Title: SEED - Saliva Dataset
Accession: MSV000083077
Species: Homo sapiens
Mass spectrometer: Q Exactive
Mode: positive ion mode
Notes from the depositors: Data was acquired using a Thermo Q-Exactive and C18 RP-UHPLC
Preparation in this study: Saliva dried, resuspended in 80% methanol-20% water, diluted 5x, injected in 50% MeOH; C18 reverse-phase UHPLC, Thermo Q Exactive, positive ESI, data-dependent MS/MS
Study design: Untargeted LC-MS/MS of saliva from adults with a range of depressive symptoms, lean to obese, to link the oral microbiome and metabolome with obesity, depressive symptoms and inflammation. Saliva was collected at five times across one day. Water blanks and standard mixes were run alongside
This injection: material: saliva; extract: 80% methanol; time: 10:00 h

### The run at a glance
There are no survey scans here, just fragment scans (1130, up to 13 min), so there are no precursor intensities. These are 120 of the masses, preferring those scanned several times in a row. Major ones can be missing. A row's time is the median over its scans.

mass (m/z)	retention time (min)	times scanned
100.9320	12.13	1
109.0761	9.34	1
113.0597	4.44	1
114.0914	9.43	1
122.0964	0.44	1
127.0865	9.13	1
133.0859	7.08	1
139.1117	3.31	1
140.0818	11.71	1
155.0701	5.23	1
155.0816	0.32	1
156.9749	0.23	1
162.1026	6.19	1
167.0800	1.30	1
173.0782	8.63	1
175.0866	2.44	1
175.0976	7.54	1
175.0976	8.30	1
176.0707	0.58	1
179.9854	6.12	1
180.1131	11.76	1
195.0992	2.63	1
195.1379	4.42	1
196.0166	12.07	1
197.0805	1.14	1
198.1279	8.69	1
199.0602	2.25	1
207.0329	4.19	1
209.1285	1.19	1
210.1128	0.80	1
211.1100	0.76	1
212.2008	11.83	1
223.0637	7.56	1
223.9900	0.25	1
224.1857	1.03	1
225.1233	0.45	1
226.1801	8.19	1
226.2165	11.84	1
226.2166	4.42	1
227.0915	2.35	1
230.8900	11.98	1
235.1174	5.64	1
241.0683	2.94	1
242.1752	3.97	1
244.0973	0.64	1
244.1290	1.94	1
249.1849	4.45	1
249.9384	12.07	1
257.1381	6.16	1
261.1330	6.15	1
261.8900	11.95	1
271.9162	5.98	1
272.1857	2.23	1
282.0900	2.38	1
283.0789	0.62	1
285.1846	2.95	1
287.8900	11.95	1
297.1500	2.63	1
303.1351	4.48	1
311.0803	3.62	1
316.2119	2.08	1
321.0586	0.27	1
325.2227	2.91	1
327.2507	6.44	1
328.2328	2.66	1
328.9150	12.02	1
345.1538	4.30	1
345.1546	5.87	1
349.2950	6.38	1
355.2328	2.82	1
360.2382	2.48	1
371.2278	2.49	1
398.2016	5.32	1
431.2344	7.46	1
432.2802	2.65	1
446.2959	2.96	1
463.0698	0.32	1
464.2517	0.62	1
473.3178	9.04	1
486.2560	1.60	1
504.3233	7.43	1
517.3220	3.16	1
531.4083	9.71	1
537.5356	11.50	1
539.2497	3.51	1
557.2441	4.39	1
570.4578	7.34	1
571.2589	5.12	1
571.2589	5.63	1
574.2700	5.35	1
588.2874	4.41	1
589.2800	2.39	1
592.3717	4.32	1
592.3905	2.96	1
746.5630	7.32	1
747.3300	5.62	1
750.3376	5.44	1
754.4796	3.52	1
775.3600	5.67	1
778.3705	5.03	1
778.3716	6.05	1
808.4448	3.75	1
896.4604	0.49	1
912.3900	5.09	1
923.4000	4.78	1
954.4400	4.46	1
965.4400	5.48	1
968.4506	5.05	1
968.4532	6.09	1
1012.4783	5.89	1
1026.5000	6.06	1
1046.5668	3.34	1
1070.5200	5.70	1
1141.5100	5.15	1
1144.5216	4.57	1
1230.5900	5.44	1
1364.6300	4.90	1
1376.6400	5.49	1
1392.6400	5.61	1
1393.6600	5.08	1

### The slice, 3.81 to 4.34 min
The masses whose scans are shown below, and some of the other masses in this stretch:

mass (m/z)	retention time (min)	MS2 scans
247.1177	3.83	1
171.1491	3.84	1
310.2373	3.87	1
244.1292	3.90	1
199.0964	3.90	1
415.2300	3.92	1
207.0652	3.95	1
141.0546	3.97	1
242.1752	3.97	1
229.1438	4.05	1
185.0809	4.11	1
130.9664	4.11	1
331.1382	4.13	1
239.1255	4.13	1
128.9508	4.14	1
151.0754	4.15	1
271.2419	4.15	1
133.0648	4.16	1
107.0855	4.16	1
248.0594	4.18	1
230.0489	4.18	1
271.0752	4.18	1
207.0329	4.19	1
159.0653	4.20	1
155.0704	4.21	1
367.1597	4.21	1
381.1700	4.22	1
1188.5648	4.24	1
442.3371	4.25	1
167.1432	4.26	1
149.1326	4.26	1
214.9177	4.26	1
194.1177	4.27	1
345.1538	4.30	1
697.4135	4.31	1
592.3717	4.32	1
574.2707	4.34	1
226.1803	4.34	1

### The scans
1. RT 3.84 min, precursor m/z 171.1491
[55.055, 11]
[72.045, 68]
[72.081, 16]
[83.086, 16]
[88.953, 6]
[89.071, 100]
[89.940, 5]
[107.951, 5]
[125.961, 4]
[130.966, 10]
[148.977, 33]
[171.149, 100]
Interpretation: [M+H]+ of C9H18N2O; best candidate, uncertain: 3-Cyclohexyl-1,1-dimethylurea, CN(C)C(=O)NC1CCCCC1. (p = 0.58).
Structure candidates for C9H18N2O [M+H]+, most likely first: 3-Cyclohexyl-1,1-dimethylurea, CN(C)C(=O)NC1CCCCC1, p=0.58; other, p=0.42
Peak formulas, by exact mass: 171.149 C9H19N2O+ precursor; 89.071 C3H9N2O+ loss of C6H10; 83.086 C6H11+ loss of C3H8N2O; 72.081 C4H10N+ loss of C5H9NO; 72.045 C3H6NO+ loss of C6H13N; 55.055 C4H7+

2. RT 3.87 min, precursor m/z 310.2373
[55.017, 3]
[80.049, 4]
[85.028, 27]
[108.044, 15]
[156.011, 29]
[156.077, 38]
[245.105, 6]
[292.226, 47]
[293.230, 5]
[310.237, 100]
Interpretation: The ion is C18H32NO3+. This scan alone may not settle the call. (p = 0.95).
Peak formulas, by exact mass: 310.237 C18H32NO3+ precursor; 292.226 C18H30NO2+ loss of H2O; 108.044 C6H6NO+; 85.028 C4H5O2+; 80.049 C5H6N+

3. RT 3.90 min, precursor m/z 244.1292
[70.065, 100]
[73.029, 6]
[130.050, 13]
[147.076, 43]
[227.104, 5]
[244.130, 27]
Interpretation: [M+H]+ of C10H17N3O4; probably Pro-Gln, NC(=O)CCC(NC(=O)C1CCCN1)C(=O)O or a near isomer. (p = 0.83). Class: Carboxylic acids and derivatives.
Peak formulas, by exact mass: 244.130 C10H18N3O4+ precursor; 227.104 C10H15N2O4+ loss of NH3; 147.076 C5H11N2O3+ loss of C5H7NO; 130.050 C5H8NO3+; 73.029 C3H5O2+; 70.065 C4H8N+

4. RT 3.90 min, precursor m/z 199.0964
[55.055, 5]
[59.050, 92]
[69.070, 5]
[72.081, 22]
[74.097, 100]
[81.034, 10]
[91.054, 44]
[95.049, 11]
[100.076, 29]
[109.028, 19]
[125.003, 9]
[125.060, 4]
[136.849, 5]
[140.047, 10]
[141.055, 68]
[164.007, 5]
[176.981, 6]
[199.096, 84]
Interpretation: Ion C10H15O4+, likely [M+H]+ of C10H14O4; structure open. (p = 0.80).
Peak formulas, by exact mass: 199.096 C10H15O4+ precursor; 141.055 C7H9O3+ loss of C3H6O; 125.060 C7H9O2+ loss of C3H6O2; 109.028 C6H5O2+ loss of C4H10O2; 95.049 C6H7O+; 91.054 C7H7+; 81.034 C5H5O+; 69.070 C5H9+; 59.050 C3H7O+; 55.055 C4H7+

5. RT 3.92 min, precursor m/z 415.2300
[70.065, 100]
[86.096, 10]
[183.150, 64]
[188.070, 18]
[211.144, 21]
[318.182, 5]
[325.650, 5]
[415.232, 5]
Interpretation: Fragments with one fitting formula: 86.096 C5H12N+, 70.065 C4H8N+. Commonly read as 70.065 (proline immonium), though other structures fit.

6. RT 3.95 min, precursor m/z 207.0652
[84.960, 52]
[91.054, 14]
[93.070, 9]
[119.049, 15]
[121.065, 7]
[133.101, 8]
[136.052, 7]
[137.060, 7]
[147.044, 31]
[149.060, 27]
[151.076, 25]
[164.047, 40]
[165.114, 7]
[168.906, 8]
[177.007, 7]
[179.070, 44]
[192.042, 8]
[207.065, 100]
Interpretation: Ion C11H11O4+, likely [M+H]+ of C11H10O4; structure open. (p = 0.92).
Peak formulas, by exact mass: 207.065 C11H11O4+ precursor; 192.042 C10H8O4+•; 179.070 C10H11O3+ loss of CO; 164.047 C9H8O3+•; 151.076 C9H11O2+ loss of C2O2; 149.060 C9H9O2+ loss of C2H2O2; 147.044 C9H7O2+ loss of C2H4O2; 137.060 C8H9O2+ loss of C3H2O2; 136.052 C8H8O2+•; 121.065 C8H9O+ loss of C3H2O3; 119.049 C8H7O+ loss of C3H4O3; 93.070 C7H9+; 91.054 C7H7+

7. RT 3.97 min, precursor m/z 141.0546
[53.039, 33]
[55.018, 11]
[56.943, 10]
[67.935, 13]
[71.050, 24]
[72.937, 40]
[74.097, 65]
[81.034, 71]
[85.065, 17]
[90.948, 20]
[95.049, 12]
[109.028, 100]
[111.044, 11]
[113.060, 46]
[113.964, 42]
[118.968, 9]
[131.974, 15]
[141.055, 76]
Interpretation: Ion C7H9O3+, likely [M+H]+ of C7H8O3; structure open. (p = 0.80).
Peak formulas, by exact mass: 141.055 C7H9O3+ precursor; 113.060 C6H9O2+ loss of CO; 111.044 C6H7O2+ loss of CH2O; 109.028 C6H5O2+ loss of CH4O; 95.049 C6H7O+ loss of CH2O2; 85.065 C5H9O+ loss of C2O2; 81.034 C5H5O+ loss of C2H4O2; 71.050 C4H7O+ loss of C3H2O2; 55.018 C3H3O+ loss of C4H6O2; 53.039 C4H5+ loss of C3H4O3

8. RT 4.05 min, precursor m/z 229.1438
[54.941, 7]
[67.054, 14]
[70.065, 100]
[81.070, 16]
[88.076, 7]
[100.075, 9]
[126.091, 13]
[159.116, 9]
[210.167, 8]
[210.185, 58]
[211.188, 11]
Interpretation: Fragments with one fitting formula: 81.070 C6H9+, 70.065 C4H8N+, 67.054 C5H7+. Commonly read as 70.065 (proline immonium), though other structures fit.

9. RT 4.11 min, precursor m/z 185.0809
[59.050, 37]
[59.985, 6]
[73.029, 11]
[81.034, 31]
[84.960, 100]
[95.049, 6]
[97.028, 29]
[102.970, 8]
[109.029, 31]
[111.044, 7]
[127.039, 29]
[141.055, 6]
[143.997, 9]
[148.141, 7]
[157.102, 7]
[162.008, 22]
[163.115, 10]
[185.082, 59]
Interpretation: The ion is C9H13O4+. (p = 1.00).
Peak formulas, by exact mass: 185.082 C9H13O4+ precursor; 141.055 C7H9O3+ loss of C2H4O; 127.039 C6H7O3+ loss of C3H6O; 111.044 C6H7O2+ loss of C3H6O2; 109.029 C6H5O2+ loss of C3H8O2; 97.028 C5H5O2+ loss of C4H8O2; 95.049 C6H7O+ loss of C3H6O3; 81.034 C5H5O+; 73.029 C3H5O2+; 59.050 C3H7O+

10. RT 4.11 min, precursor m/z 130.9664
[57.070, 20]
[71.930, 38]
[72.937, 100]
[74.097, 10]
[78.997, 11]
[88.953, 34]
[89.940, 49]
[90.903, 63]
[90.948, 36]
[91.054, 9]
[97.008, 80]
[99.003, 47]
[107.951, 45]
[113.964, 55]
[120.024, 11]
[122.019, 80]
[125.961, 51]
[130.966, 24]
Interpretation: Reads as iron adduct ion (FeC2H5NO2+). (p = 0.97)

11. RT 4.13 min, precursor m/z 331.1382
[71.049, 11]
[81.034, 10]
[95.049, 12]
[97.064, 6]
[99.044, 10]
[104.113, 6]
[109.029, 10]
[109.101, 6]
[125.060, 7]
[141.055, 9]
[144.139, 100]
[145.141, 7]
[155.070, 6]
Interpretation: Fragments with one fitting formula: 144.139 C8H18NO+, 141.055 C7H9O3+, 125.060 C7H9O2+, 109.101 C8H13+, 109.029 C6H5O2+, 99.044 C5H7O2+, 95.049 C6H7O+, 81.034 C5H5O+, 71.049 C4H7O+.

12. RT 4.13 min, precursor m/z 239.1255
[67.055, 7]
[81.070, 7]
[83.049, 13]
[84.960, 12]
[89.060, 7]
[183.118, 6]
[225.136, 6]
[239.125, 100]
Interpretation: Ion C11H20NaO4+, likely [M+Na]+ of C11H20O4; structure open. (p = 0.74).
Structure candidates for C11H20O4 [M+Na]+, most likely first: Undecanedioic acid, O=C(O)CCCCCCCCCC(=O)O, p=0.38; dimethyl 2,2-dipropylpropanedioate, CCCC(CCC)(C(=O)OC)C(=O)OC, p=0.04; 10-Methoxy-10-oxodecanoic acid, COC(=O)CCCCCCCCC(=O)O, p=0.03; other, p=0.55
Peak formulas, by exact mass: 239.125 C11H20NaO4+ precursor; 89.060 C4H9O2+; 83.049 C5H7O+; 81.070 C6H9+; 67.055 C5H7+

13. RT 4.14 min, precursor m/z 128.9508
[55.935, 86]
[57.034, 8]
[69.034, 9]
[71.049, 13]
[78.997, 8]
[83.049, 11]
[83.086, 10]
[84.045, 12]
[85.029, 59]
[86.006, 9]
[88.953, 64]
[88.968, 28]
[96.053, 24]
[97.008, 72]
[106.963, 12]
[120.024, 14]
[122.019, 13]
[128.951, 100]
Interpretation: Reads as inorganic or metal-containing ion. This scan alone may not settle the call. (p = 0.78)

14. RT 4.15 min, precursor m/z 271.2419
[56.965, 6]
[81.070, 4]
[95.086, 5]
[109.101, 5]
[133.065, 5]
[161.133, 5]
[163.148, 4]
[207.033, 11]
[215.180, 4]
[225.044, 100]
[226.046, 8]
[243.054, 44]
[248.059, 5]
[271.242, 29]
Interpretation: Best ion formula, uncertain: C20H31+. The call may need more than this one scan. Some main peaks are unassigned, so the spectrum may be mixed.

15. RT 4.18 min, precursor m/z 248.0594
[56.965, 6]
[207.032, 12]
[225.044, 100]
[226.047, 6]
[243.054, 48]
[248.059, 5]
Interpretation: Reads as siloxane background ion. (p = 0.95)

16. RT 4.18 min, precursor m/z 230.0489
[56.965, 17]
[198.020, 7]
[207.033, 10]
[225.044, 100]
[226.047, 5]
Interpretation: Reads as siloxane background ion. (p = 0.95)

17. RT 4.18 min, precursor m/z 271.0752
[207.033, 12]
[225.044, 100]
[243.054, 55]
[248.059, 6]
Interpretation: Reads as siloxane background ion. (p = 0.95)

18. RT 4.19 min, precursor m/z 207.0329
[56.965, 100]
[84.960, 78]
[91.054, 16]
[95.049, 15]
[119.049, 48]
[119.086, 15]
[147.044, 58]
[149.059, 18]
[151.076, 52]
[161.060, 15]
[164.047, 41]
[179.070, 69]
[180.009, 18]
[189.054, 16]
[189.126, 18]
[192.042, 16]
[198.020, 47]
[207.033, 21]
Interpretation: Reads as calcium adduct ion (CaC9H11O3+). (p = 0.65)

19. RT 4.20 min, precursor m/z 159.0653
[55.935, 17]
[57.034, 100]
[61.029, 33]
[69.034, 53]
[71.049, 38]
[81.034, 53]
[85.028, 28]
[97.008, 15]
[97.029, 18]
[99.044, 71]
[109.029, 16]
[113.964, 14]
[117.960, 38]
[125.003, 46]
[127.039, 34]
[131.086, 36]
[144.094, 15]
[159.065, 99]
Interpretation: Tentatively 4-methoxy-6,8-dioxabicyclo[3.2.1]octane-2,3-diol, COC1C2OCC(O2)C(O)C1O or a related isomer (C7H12O5, [M+H-H2O]+). (p = 0.50).
Structure candidates for C7H12O5 [M+H-H2O]+, most likely first: 4-methoxy-6,8-dioxabicyclo[3.2.1]octane-2,3-diol, COC1C2OCC(O2)C(O)C1O, p=0.35; 3-methoxy-6,8-dioxabicyclo[3.2.1]octane-2,4-diol, COC1C(O)C2COC(O2)C1O, p=0.06; 2-methoxy-6,8-dioxabicyclo[3.2.1]octane-3,4-diol, COC1C2COC(O2)C(O)C1O, p=0.04; other, p=0.55
Peak formulas, by exact mass: 159.065 C7H11O4+ precursor; 127.039 C6H7O3+ loss of CH4O; 109.029 C6H5O2+; 99.044 C5H7O2+ loss of C2H4O2; 97.029 C5H5O2+ loss of C2H6O2; 85.028 C4H5O2+ loss of C3H6O2; 81.034 C5H5O+ loss of C2H6O3; 71.049 C4H7O+ loss of C3H4O3; 69.034 C4H5O+ loss of C3H6O3; 61.029 C2H5O2+ loss of C5H6O2; 57.034 C3H5O+

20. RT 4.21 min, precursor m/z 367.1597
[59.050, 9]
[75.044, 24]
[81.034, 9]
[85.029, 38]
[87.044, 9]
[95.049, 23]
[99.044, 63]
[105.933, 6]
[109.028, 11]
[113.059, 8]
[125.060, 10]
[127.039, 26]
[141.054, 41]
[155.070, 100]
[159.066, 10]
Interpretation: Best ion formula, uncertain: C15H27O10+. (p = 0.88).
Peak formulas, by exact mass: 159.066 C7H11O4+; 155.070 C8H11O3+; 141.054 C7H9O3+; 127.039 C6H7O3+; 125.060 C7H9O2+; 113.059 C6H9O2+; 109.028 C6H5O2+; 99.044 C5H7O2+; 95.049 C6H7O+; 87.044 C4H7O2+; 85.029 C4H5O2+; 81.034 C5H5O+; 75.044 C3H7O2+; 59.050 C3H7O+

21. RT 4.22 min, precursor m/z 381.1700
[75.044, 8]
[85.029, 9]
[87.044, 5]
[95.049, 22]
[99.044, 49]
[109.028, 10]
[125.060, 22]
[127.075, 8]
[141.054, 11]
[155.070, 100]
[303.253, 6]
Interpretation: Fragments with one fitting formula: 155.070 C8H11O3+, 125.060 C7H9O2+, 109.028 C6H5O2+, 99.044 C5H7O2+, 95.049 C6H7O+, 87.044 C4H7O2+, 85.029 C4H5O2+, 75.044 C3H7O2+.

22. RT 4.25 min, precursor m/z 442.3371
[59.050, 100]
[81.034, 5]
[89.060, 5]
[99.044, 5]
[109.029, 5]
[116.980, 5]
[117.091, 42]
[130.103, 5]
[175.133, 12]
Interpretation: [M+NH4]+ of C21H44O8, probably PPG (7), CC(O)COC(C)COC(C)COC(C)COC(C)COC(C)COC(C)CO. (p = 0.83). Class: Organooxygen compounds.
Structure candidates for C21H44O8 [M+NH4]+, most likely first: PPG (7), CC(O)COC(C)COC(C)COC(C)COC(C)COC(C)COC(C)CO, p=0.83; CC(O)COCC(C)OCC(C)OCC(C)OCC(C)OCC(C)OCC(C)O, p=0.03; other, p=0.14
Peak formulas, by exact mass: 175.133 C9H19O3+; 117.091 C6H13O2+; 109.029 C6H5O2+; 99.044 C5H7O2+; 89.060 C4H9O2+; 81.034 C5H5O+; 59.050 C3H7O+

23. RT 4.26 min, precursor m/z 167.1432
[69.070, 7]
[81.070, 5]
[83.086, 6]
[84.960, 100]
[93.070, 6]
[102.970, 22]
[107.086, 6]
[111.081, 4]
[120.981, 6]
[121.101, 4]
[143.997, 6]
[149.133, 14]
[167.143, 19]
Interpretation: The ion is C11H19O+. Some main peaks are unassigned, so the spectrum may be mixed.

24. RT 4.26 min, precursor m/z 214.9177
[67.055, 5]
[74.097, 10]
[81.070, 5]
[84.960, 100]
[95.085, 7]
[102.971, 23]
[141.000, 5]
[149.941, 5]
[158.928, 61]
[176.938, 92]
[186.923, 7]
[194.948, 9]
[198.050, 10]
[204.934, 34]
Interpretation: Reads as inorganic or metal-containing ion. (p = 0.80)

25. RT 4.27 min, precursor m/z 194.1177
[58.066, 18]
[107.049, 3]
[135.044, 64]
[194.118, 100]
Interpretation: [M]+ of C11H16NO2; best candidate, uncertain: (4-carboxyphenyl)methyl-trimethylazanium, C[N+](C)(C)Cc1ccc(C(=O)O)cc1. (p = 0.57).
Structure candidates for C11H16NO2 [M]+, most likely first: (4-carboxyphenyl)methyl-trimethylazanium, C[N+](C)(C)Cc1ccc(C(=O)O)cc1, p=0.57; (3-carboxyphenyl)methyl-trimethylazanium, C[N+](C)(C)Cc1cccc(C(=O)O)c1, p=0.06; other, p=0.37
Peak formulas, by exact mass: 194.118 C11H16NO2+ precursor; 135.044 C8H7O2+ loss of C3H9N; 107.049 C7H7O+ loss of C4H9NO; 58.066 C3H8N+

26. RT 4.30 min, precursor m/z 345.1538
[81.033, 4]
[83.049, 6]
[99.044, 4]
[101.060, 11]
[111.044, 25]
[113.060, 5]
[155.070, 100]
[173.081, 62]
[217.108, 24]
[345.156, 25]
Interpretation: Best ion formula, uncertain: C16H25O8+. (p = 0.67).
Peak formulas, by exact mass: 345.156 C16H25O8+ precursor; 217.108 C10H17O5+; 173.081 C8H13O4+; 155.070 C8H11O3+; 113.060 C6H9O2+; 111.044 C6H7O2+; 101.060 C5H9O2+; 99.044 C5H7O2+; 83.049 C5H7O+; 81.033 C5H5O+

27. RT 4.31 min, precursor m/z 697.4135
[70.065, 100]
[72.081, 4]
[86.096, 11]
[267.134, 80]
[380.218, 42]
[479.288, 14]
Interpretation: Fragments with one fitting formula: 86.096 C5H12N+, 70.065 C4H8N+. Commonly read as 70.065 (proline immonium), though other structures fit.

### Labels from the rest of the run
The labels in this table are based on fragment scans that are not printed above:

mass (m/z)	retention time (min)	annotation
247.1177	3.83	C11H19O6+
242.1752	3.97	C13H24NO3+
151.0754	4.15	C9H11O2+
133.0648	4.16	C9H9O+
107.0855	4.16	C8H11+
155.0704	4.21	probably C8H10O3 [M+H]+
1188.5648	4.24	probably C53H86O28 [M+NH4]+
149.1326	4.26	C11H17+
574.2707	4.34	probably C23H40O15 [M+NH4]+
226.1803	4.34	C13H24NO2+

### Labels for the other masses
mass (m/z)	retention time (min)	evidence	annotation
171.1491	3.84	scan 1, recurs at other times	tentatively 3-Cyclohexyl-1,1-dimethylurea, C9H18N2O [M+H]+ (perhaps background, or a peak's tail)
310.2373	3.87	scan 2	probably C18H32NO3+
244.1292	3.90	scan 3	likely Pro-Gln or an isomer, C10H17N3O4 [M+H]+
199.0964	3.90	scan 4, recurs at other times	probably C10H14O4 [M+H]+ (perhaps background, or a peak's tail)
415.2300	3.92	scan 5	unknown
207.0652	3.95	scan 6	probably C11H10O4 [M+H]+
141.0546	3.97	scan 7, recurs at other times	probably C7H8O3 [M+H]+ (perhaps background, or a peak's tail)
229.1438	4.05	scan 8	unknown
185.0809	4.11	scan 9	C9H13O4+
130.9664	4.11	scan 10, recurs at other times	probably an iron adduct ion (perhaps background, or a peak's tail)
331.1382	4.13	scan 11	unknown
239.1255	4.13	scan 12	probably C11H20O4 [M+Na]+
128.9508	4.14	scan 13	probably an inorganic or metal-containing ion
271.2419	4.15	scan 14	tentatively C20H31+ (the spectrum may be mixed)
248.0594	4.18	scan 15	probably a siloxane background ion
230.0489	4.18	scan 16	probably a siloxane background ion
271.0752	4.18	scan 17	probably a siloxane background ion
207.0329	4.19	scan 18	probably a calcium adduct ion
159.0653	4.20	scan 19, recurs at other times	tentatively 4-methoxy-6,8-dioxabicyclo[3.2.1]octane-2,3-diol or an isomer, C7H12O5 [M+H-H2O]+ (perhaps background, or a peak's tail)
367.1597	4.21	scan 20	tentatively C15H27O10+
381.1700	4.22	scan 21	unknown
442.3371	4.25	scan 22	likely PPG (7), C21H44O8 [M+NH4]+, usually a lab contaminant
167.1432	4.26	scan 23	probably C11H19O+ (the spectrum may be mixed)
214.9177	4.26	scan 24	probably an inorganic or metal-containing ion
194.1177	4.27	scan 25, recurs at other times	tentatively (4-carboxyphenyl)methyl-trimethylazanium, C11H16NO2 [M]+, usually a lab contaminant (perhaps background, or a peak's tail)
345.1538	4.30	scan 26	tentatively C16H25O8+
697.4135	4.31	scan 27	unknown
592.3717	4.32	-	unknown